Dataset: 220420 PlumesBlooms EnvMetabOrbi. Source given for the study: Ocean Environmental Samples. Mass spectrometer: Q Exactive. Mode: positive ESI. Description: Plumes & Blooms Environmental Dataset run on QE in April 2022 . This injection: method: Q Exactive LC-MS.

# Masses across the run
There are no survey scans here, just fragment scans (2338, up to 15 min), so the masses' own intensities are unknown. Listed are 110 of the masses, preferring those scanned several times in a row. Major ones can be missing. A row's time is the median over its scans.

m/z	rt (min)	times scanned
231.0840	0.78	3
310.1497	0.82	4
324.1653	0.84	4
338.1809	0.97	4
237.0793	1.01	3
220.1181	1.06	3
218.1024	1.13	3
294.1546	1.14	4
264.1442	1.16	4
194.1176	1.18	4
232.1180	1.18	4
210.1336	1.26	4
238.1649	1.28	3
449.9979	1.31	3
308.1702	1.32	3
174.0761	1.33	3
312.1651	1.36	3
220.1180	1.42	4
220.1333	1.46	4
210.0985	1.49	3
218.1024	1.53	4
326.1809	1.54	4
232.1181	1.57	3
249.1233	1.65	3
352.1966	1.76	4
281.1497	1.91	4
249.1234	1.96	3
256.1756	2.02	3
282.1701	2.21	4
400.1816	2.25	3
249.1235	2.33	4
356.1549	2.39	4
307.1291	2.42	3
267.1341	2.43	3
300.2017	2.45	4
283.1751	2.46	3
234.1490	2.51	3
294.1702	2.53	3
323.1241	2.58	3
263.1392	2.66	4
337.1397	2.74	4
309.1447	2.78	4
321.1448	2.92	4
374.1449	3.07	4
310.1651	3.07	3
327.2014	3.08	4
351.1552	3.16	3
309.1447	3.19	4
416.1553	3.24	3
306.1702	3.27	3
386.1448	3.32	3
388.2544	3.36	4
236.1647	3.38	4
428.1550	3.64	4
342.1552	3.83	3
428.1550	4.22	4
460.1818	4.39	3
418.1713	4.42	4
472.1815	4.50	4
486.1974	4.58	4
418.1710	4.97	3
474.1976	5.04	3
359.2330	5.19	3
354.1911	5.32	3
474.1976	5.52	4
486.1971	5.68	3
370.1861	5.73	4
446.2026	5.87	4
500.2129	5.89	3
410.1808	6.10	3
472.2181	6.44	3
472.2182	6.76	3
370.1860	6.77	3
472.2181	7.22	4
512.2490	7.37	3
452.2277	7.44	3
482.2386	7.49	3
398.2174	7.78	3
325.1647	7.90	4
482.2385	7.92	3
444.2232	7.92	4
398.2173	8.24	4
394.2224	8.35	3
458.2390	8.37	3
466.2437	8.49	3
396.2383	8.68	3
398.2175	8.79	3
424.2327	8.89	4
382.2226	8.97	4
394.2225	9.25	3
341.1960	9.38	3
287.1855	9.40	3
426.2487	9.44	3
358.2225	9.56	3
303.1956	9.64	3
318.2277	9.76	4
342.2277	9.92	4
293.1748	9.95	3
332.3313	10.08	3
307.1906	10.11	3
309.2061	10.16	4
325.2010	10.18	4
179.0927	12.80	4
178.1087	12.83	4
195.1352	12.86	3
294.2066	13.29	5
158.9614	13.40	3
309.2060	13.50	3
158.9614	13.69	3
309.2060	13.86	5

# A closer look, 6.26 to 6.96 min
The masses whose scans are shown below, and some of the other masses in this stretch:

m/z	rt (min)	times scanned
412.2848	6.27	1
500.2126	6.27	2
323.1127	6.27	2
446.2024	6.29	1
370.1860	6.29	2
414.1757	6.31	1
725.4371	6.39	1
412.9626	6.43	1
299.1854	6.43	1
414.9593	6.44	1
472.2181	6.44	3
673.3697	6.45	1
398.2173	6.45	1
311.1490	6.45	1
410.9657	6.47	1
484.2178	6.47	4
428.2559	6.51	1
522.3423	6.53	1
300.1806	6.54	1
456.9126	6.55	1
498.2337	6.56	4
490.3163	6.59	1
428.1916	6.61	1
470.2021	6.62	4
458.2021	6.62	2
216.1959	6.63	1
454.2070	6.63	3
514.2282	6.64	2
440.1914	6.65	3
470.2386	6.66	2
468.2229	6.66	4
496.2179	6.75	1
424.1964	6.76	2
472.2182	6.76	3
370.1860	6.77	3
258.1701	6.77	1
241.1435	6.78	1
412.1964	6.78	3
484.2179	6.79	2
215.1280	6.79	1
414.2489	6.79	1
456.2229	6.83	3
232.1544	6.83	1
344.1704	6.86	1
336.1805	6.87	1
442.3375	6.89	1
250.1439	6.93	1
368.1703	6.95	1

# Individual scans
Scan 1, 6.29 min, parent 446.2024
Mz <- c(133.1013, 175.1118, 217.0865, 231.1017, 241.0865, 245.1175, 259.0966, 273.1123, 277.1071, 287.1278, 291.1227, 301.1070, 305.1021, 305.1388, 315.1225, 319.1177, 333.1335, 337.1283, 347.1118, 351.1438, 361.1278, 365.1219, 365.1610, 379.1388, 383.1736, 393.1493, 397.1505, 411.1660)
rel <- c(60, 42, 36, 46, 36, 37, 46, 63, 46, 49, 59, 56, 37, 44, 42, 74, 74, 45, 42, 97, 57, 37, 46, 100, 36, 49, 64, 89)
C20H32NO10+; most likely C20H28O10 as [M+NH4]+. No structure assigned. Confidence 0.96.
Annotated peaks:
411.1660: C20H27O9+ (loss of H2O + NH3)
397.1505: C19H25O9+
379.1388: C19H23O8+
365.1610: C19H25O7+
361.1278: C19H21O7+
351.1438: C18H23O7+
337.1283: C17H21O7+
333.1335: C18H21O6+
319.1177: C17H19O6+
315.1225: C18H19O5+
305.1388: C17H21O5+
301.1070: C17H17O5+
287.1278: C17H19O4+
245.1175: C15H17O3+
241.0865: C15H13O3+
231.1017: C14H15O3+
217.0865: C13H13O3+
175.1118: C12H15O+
133.1013: C10H13+

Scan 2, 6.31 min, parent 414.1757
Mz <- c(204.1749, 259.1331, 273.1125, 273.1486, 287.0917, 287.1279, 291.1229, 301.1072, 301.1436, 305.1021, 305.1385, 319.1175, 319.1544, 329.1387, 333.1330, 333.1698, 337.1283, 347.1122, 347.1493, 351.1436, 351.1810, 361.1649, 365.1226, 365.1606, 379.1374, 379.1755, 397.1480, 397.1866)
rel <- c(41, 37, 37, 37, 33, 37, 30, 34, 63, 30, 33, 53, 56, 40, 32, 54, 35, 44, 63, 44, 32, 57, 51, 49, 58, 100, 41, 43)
Composition C19H28NO9+; not identified further. Confidence 1.00.
Annotated peaks:
365.1226: C18H21O8+
351.1436: C18H23O7+ (loss of CH5NO2)
347.1122: C18H19O7+
337.1283: C17H21O7+ (loss of C2H7NO2)
333.1330: C18H21O6+
319.1544: C18H23O5+ (loss of CH5NO4)
319.1175: C17H19O6+
305.1385: C17H21O5+
305.1021: C16H17O6+
301.1436: C18H21O4+
301.1072: C17H17O5+
291.1229: C16H19O5+
287.1279: C17H19O4+
287.0917: C16H15O5+
273.1486: C17H21O3+
273.1125: C16H17O4+
259.1331: C16H19O3+
204.1749: C14H22N+

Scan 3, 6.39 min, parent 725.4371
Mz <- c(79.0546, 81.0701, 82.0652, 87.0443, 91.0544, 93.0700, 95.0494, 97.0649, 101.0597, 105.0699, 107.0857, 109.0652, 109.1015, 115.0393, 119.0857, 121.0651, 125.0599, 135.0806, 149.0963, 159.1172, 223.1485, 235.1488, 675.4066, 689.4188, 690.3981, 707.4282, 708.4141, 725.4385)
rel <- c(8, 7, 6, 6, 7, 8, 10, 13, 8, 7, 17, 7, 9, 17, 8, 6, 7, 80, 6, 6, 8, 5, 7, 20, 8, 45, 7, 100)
Formula candidates: C41H61N2O9+, score 0.80. If right, neutral C41H60N2O9, [M+H]+. Assuming C41H61N2O9+: assigned product ions: 707.4282 C41H59N2O8+, 689.4188 C41H57N2O7+, 235.1488 C18H19+, 223.1485 C17H19+, 159.1172 C12H15+, 149.0963 C10H13O+, 135.0806 C9H11O+, 125.0599 C7H9O2+, 121.0651 C8H9O+, 119.0857 C9H11+, 115.0393 C5H7O3+, 109.1015 C8H13+, 109.0652 C7H9O+, 107.0857 C8H11+, 105.0699 C8H9+, 101.0597 C5H9O2+, 97.0649 C6H9O+, 95.0494 C6H7O+, 93.0700 C7H9+, 91.0544 C7H7+, 87.0443 C4H7O2+, 82.0652 C5H8N+, 81.0701 C6H9+, 79.0546 C6H7+. Losses from the precursor: H2O to 707.4282.

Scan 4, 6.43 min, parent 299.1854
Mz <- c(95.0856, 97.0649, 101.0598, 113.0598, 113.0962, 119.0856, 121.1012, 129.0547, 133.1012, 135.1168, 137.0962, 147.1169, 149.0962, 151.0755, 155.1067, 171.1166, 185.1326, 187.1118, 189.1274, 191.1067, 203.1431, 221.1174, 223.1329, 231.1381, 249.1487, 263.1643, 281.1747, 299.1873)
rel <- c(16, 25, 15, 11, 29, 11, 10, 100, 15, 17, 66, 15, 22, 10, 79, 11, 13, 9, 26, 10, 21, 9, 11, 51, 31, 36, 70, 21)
Composition C16H27O5+; not identified further. Confidence 1.00.
Annotated peaks:
299.1873: precursor
281.1747: C16H25O4+ (loss of H2O)
263.1643: C16H23O3+ (loss of 2 H2O)
249.1487: C15H21O3+
231.1381: C15H19O2+
223.1329: C13H19O3+ (loss of C3H8O2)
221.1174: C13H17O3+
203.1431: C14H19O+
189.1274: C13H17O+
187.1118: C13H15O+
185.1326: C14H17+
171.1166: C13H15+
155.1067: C9H15O2+
151.0755: C9H11O2+
149.0962: C10H13O+
147.1169: C11H15+
137.0962: C9H13O+
135.1168: C10H15+
133.1012: C10H13+
129.0547: C6H9O3+
121.1012: C9H13+
119.0856: C9H11+
113.0962: C7H13O+
113.0598: C6H9O2+
101.0598: C5H9O2+
97.0649: C6H9O+
95.0856: C7H11+

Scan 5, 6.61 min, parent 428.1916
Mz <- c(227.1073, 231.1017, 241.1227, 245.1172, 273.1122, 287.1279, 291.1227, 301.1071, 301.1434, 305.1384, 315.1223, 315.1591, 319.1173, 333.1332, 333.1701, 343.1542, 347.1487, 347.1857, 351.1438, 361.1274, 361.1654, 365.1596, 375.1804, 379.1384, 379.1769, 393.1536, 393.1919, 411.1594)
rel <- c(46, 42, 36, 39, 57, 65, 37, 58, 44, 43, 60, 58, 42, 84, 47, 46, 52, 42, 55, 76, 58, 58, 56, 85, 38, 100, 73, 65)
C20H30NO9+; most likely C20H26O9 as [M+NH4]+. No structure assigned. Confidence 0.95.
Annotated peaks:
379.1384: C19H23O8+
365.1596: C19H25O7+ (loss of CH5NO2)
351.1438: C18H23O7+ (loss of C2H7NO2)
347.1487: C19H23O6+
333.1701: C19H25O5+ (loss of CH5NO4)
333.1332: C18H21O6+
319.1173: C17H19O6+
315.1591: C19H23O4+
315.1223: C18H19O5+
305.1384: C17H21O5+
301.1434: C18H21O4+
301.1071: C17H17O5+
291.1227: C16H19O5+
287.1279: C17H19O4+
245.1172: C15H17O3+
231.1017: C14H15O3+
227.1073: C15H15O2+

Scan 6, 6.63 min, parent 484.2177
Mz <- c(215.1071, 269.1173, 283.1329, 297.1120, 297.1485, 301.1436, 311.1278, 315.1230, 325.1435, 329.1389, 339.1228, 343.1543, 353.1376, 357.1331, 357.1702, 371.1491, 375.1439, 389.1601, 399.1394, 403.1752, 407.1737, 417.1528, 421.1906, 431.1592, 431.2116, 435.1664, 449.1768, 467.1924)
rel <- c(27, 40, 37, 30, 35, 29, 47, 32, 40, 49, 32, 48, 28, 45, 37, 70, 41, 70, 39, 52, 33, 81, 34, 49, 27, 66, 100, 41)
C23H34NO10+; most likely C23H30O10 as [M+NH4]+. No structure assigned. Confidence 0.96.
Annotated peaks:
467.1924: C23H31O10+ (loss of NH3)
435.1664: C22H27O9+
403.1752: C22H27O7+
389.1601: C21H25O7+
375.1439: C20H23O7+
371.1491: C21H23O6+
357.1702: C21H25O5+
357.1331: C20H21O6+
343.1543: C20H23O5+
339.1228: C20H19O5+
325.1435: C20H21O4+
301.1436: C18H21O4+
215.1071: C14H15O2+

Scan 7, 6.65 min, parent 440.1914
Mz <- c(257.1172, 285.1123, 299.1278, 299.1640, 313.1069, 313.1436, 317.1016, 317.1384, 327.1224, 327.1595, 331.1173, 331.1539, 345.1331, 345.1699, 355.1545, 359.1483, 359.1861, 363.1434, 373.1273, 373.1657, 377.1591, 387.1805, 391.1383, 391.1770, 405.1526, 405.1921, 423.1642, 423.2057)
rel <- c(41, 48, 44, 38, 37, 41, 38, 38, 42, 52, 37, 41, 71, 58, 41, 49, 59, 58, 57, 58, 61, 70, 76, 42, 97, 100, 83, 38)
C21H30NO9+; most likely C21H26O9 as [M+NH4]+. No structure assigned. Confidence 0.96.
Annotated peaks:
391.1383: C20H23O8+
377.1591: C20H25O7+ (loss of CH5NO2)
363.1434: C19H23O7+ (loss of C2H7NO2)
359.1483: C20H23O6+
345.1699: C20H25O5+ (loss of CH5NO4)
345.1331: C19H21O6+
331.1539: C19H23O5+
331.1173: C18H19O6+
327.1595: C20H23O4+
327.1224: C19H19O5+
317.1384: C18H21O5+
313.1436: C19H21O4+
313.1069: C18H17O5+
299.1640: C19H23O3+
299.1278: C18H19O4+
257.1172: C16H17O3+

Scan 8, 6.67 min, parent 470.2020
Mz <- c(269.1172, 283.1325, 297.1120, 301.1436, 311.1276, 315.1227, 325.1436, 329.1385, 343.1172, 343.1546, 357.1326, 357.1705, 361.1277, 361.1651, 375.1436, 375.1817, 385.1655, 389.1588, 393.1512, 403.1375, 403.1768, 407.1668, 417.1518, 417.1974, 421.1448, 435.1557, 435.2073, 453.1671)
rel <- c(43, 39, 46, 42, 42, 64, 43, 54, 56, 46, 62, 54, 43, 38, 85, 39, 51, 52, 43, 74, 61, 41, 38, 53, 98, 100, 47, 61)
C22H32NO10+; most likely C22H28O10 as [M+NH4]+. No structure assigned.

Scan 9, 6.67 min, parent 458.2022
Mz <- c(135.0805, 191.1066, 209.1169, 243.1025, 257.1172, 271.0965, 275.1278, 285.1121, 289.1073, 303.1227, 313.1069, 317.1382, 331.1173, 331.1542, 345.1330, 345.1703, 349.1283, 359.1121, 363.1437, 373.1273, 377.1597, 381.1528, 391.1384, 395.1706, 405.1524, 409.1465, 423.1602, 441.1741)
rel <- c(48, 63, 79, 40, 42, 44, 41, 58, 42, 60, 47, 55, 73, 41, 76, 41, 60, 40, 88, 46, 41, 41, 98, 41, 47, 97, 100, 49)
C21H32NO10+; most likely C21H28O10 as [M+NH4]+. No structure assigned. Confidence 0.95.
Annotated peaks:
395.1706: C20H27O8+ (loss of CH5NO2)
391.1384: C20H23O8+
377.1597: C20H25O7+
363.1437: C19H23O7+
359.1121: C19H19O7+
349.1283: C18H21O7+
345.1703: C20H25O5+
345.1330: C19H21O6+
331.1542: C19H23O5+
331.1173: C18H19O6+
317.1382: C18H21O5+
313.1069: C18H17O5+
275.1278: C16H19O4+
243.1025: C15H15O3+
209.1169: C12H17O3+
191.1066: C12H15O2+
135.0805: C9H11O+

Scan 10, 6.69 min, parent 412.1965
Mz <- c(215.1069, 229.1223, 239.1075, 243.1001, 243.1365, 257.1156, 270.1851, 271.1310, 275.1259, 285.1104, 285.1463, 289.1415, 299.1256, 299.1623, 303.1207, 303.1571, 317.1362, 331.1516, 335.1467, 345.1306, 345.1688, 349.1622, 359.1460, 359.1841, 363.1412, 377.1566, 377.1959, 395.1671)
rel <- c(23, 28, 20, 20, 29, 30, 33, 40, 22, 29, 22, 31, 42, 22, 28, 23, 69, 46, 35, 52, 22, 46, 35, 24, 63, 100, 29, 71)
Composition C20H30NO8+; not identified further. This ion alone may not settle the call.

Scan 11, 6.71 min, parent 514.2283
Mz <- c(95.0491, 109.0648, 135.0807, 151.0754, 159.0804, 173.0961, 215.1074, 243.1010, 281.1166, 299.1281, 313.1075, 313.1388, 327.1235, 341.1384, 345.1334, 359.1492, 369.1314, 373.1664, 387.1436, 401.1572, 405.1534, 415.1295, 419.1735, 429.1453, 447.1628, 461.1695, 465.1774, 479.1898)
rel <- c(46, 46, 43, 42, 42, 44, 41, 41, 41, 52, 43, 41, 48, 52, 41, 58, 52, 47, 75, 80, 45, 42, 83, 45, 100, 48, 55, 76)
C24H36NO11+; most likely C24H32O11 as [M+NH4]+. No structure assigned.

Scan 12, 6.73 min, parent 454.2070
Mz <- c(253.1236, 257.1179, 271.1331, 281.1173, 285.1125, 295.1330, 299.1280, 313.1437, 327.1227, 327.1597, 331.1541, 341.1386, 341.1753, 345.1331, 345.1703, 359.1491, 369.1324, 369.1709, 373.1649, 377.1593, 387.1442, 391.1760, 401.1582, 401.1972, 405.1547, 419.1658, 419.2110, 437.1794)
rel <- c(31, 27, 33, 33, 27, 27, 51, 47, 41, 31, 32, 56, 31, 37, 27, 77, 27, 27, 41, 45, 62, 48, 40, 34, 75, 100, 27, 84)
C22H32NO9+; most likely C22H28O9 as [M+NH4]+. No structure assigned. Confidence 0.99.
Annotated peaks:
405.1547: C21H25O8+
391.1760: C21H27O7+ (loss of CH5NO2)
387.1442: C21H23O7+
377.1593: C20H25O7+ (loss of C2H7NO2)
373.1649: C21H25O6+
359.1491: C20H23O6+
345.1703: C20H25O5+
345.1331: C19H21O6+
341.1753: C21H25O4+
341.1386: C20H21O5+
331.1541: C19H23O5+
327.1597: C20H23O4+
327.1227: C19H19O5+
313.1437: C19H21O4+
295.1330: C19H19O3+
271.1331: C17H19O3+
257.1179: C16H17O3+

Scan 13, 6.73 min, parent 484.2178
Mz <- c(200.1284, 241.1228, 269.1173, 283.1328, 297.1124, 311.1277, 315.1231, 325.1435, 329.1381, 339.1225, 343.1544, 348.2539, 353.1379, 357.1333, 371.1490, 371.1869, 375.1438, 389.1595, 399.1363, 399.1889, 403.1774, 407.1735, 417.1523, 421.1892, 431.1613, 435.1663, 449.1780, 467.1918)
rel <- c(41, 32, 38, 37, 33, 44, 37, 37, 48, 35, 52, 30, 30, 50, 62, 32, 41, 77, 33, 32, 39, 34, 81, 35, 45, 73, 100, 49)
Composition C23H34NO10+; not identified further. Confidence 1.00.
Annotated peaks:
467.1918: C23H31O10+ (loss of NH3)
435.1663: C22H27O9+
399.1889: C19H29NO8+•
389.1595: C21H25O7+
375.1438: C20H23O7+
371.1490: C21H23O6+
357.1333: C20H21O6+
353.1379: C21H21O5+
343.1544: C20H23O5+
339.1225: C20H19O5+
325.1435: C20H21O4+
241.1228: C16H17O2+
200.1284: C10H18NO3+

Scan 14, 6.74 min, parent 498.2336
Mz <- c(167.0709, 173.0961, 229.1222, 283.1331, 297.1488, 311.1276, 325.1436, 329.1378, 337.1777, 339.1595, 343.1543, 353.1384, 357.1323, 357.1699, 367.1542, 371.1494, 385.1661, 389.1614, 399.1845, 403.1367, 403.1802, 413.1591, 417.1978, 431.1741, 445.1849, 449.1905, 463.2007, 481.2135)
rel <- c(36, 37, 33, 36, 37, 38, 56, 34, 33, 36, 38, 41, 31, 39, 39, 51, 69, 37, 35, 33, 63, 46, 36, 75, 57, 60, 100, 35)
Ion formula probably C24H36NO10+.

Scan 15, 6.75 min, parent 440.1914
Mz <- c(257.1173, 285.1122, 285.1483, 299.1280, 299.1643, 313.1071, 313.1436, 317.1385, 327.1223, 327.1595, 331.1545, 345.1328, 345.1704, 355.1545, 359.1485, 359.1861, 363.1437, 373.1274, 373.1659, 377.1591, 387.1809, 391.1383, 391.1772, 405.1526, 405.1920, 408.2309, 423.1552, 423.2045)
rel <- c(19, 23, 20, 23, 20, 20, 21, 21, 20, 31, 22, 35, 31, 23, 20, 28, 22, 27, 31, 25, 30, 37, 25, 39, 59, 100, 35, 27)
C21H30NO9+; most likely C21H26O9 as [M+NH4]+. No structure assigned. Confidence 0.94.
Annotated peaks:
391.1383: C20H23O8+
377.1591: C20H25O7+ (loss of CH5NO2)
363.1437: C19H23O7+ (loss of C2H7NO2)
359.1485: C20H23O6+
345.1704: C20H25O5+ (loss of CH5NO4)
345.1328: C19H21O6+
331.1545: C19H23O5+
327.1595: C20H23O4+
327.1223: C19H19O5+
317.1385: C18H21O5+
313.1436: C19H21O4+
313.1071: C18H17O5+
299.1643: C19H23O3+
299.1280: C18H19O4+
285.1483: C18H21O3+
257.1173: C16H17O3+

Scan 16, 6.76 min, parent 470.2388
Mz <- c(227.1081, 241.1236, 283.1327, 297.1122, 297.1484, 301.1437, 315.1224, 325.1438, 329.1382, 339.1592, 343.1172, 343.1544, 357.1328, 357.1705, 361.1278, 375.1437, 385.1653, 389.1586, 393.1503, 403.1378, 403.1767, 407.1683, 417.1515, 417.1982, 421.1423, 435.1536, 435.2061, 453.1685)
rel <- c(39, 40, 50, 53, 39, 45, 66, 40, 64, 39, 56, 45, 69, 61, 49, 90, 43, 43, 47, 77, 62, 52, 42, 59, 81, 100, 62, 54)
C23H36NO9+; most likely C23H32O9 as [M+NH4]+. No structure assigned. Much of the strong signal is not assigned to this ion.

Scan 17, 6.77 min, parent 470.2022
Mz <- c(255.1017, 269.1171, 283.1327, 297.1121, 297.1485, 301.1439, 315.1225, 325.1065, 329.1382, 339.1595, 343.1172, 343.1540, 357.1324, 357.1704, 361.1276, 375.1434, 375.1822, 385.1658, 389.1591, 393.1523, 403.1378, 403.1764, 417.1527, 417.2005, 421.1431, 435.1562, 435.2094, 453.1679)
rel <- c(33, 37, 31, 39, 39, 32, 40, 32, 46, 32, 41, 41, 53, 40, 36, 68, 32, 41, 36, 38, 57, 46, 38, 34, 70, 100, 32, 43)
Composition C22H32NO10+; not identified further. Confidence 1.00.
Annotated peaks:
417.2005: C19H31NO9+•
389.1591: C21H25O7+
375.1434: C20H23O7+
361.1276: C19H21O7+
357.1704: C21H25O5+
343.1540: C20H23O5+
343.1172: C19H19O6+
339.1595: C21H23O4+
329.1382: C19H21O5+
325.1065: C19H17O5+
301.1439: C18H21O4+
297.1485: C19H21O3+
255.1017: C16H15O3+

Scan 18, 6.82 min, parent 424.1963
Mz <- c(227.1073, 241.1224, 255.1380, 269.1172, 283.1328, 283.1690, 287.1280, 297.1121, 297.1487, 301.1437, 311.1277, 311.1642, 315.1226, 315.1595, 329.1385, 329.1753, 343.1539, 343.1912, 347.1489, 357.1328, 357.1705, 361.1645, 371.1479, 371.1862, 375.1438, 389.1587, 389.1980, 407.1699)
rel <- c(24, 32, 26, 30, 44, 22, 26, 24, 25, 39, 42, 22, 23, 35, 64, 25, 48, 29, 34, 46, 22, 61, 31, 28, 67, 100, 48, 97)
C21H30NO8+; most likely C21H26O8 as [M+NH4]+. No structure assigned. Confidence 0.96.
Annotated peaks:
407.1699: C21H27O8+ (loss of NH3)
375.1438: C20H23O7+
361.1645: C20H25O6+ (loss of CH5NO2)
357.1328: C20H21O6+
347.1489: C19H23O6+ (loss of C2H7NO2)
343.1539: C20H23O5+
329.1753: C20H25O4+ (loss of CH5NO4)
329.1385: C19H21O5+
315.1595: C19H23O4+
315.1226: C18H19O5+
311.1642: C20H23O3+
311.1277: C19H19O4+
301.1437: C18H21O4+
297.1487: C19H21O3+
297.1121: C18H17O4+
287.1280: C17H19O4+
283.1690: C19H23O2+
283.1328: C18H19O3+
255.1380: C17H19O2+
241.1224: C16H17O2+
227.1073: C15H15O2+

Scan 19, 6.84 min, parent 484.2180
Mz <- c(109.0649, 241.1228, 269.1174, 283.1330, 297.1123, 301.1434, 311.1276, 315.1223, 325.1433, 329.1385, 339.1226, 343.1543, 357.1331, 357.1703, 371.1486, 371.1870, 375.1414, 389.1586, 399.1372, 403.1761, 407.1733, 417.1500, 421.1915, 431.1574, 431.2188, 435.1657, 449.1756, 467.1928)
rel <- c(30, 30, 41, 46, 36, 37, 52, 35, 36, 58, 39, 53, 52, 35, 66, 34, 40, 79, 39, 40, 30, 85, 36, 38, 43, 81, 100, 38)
Composition C23H34NO10+; not identified further.

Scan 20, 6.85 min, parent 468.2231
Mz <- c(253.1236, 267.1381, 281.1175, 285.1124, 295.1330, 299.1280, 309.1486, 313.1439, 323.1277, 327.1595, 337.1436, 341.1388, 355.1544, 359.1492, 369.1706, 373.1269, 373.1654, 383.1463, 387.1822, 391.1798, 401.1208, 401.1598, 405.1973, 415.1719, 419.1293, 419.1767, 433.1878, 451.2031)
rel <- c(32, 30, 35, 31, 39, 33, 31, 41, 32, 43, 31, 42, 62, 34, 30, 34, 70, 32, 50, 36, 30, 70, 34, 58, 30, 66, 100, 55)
C23H34NO9+; most likely C23H30O9 as [M+NH4]+. No structure assigned.

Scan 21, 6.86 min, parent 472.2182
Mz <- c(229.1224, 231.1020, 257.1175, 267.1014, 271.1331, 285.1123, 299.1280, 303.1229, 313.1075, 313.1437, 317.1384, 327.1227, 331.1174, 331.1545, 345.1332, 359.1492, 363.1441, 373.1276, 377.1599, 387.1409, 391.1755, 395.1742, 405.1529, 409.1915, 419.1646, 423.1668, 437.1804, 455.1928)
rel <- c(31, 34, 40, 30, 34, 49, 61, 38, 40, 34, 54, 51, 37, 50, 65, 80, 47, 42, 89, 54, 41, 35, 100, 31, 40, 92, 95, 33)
C22H34NO10+; most likely C22H30O10 as [M+NH4]+. No structure assigned. Confidence 0.94.
Annotated peaks:
455.1928: C22H31O10+ (loss of NH3)
437.1804: C22H29O9+ (loss of H2O + NH3)
391.1755: C21H27O7+
377.1599: C20H25O7+
373.1276: C20H21O7+
363.1441: C19H23O7+
359.1492: C20H23O6+
345.1332: C19H21O6+
331.1545: C19H23O5+
327.1227: C19H19O5+
313.1437: C19H21O4+
257.1175: C16H17O3+
231.1020: C14H15O3+
229.1224: C15H17O2+

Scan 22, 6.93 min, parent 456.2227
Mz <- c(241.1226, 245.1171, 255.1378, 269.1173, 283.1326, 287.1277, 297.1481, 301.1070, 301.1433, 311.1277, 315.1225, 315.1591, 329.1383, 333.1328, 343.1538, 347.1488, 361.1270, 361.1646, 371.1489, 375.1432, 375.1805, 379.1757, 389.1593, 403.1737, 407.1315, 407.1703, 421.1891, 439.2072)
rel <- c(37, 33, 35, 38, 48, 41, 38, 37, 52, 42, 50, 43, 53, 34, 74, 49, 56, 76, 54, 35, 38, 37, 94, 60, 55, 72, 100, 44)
C22H34NO9+; most likely C22H30O9 as [M+NH4]+. No structure assigned. Confidence 0.99.
Annotated peaks:
407.1703: C21H27O8+
389.1593: C21H25O7+
379.1757: C20H27O7+ (loss of C2H7NO2)
375.1805: C21H27O6+
375.1432: C20H23O7+
371.1489: C21H23O6+
361.1646: C20H25O6+
347.1488: C19H23O6+
343.1538: C20H23O5+
329.1383: C19H21O5+
315.1591: C19H23O4+
311.1277: C19H19O4+
297.1481: C19H21O3+
245.1171: C15H17O3+
241.1226: C16H17O2+

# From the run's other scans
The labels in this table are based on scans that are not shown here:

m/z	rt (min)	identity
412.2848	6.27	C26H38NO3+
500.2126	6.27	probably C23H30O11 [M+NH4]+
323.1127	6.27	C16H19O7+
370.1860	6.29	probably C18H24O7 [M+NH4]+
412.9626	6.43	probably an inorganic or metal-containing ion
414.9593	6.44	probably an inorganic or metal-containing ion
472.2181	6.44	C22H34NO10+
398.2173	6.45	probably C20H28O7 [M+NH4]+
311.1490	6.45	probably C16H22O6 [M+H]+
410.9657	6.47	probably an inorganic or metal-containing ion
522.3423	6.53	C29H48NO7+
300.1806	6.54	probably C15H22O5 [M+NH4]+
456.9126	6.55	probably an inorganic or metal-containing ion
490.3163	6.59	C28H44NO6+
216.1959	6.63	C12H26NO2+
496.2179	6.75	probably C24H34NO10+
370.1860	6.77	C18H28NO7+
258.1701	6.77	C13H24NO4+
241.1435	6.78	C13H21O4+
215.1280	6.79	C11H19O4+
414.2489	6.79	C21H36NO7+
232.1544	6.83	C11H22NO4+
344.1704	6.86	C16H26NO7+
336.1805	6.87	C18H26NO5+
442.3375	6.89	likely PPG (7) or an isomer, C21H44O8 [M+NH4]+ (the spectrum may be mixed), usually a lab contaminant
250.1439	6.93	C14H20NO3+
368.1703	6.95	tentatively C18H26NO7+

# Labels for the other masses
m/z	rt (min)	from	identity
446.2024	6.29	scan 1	probably C20H28O10 [M+NH4]+
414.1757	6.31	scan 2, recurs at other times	C19H28NO9+ (perhaps background, or a peak's tail)
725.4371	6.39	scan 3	unlabelled
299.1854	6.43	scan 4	C16H27O5+
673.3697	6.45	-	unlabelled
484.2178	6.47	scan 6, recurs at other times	probably C23H30O10 [M+NH4]+ (perhaps background, or a peak's tail)
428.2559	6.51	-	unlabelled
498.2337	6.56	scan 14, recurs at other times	tentatively C24H36NO10+ (perhaps background, or a peak's tail)
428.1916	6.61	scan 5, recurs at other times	probably C20H26O9 [M+NH4]+ (perhaps background, or a peak's tail)
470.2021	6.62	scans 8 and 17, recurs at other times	probably C22H28O10 [M+NH4]+ (perhaps background, or a peak's tail)
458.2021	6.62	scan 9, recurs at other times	probably C21H28O10 [M+NH4]+ (perhaps background, or a peak's tail)
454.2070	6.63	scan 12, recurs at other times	probably C22H28O9 [M+NH4]+ (perhaps background, or a peak's tail)
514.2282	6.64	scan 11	probably C24H32O11 [M+NH4]+
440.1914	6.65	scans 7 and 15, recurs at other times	probably C21H26O9 [M+NH4]+ (perhaps background, or a peak's tail)
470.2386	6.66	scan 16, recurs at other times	probably C23H32O9 [M+NH4]+ (the spectrum may be mixed) (perhaps background, or a peak's tail)
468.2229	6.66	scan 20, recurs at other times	probably C23H30O9 [M+NH4]+ (perhaps background, or a peak's tail)
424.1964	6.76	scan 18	probably C21H26O8 [M+NH4]+
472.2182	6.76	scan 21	probably C22H30O10 [M+NH4]+
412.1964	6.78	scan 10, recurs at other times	probably C20H30NO8+ (perhaps background, or a peak's tail)
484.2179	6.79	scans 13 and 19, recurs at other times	C23H34NO10+ (perhaps background, or a peak's tail)
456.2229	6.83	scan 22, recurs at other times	probably C22H30O9 [M+NH4]+ (perhaps background, or a peak's tail)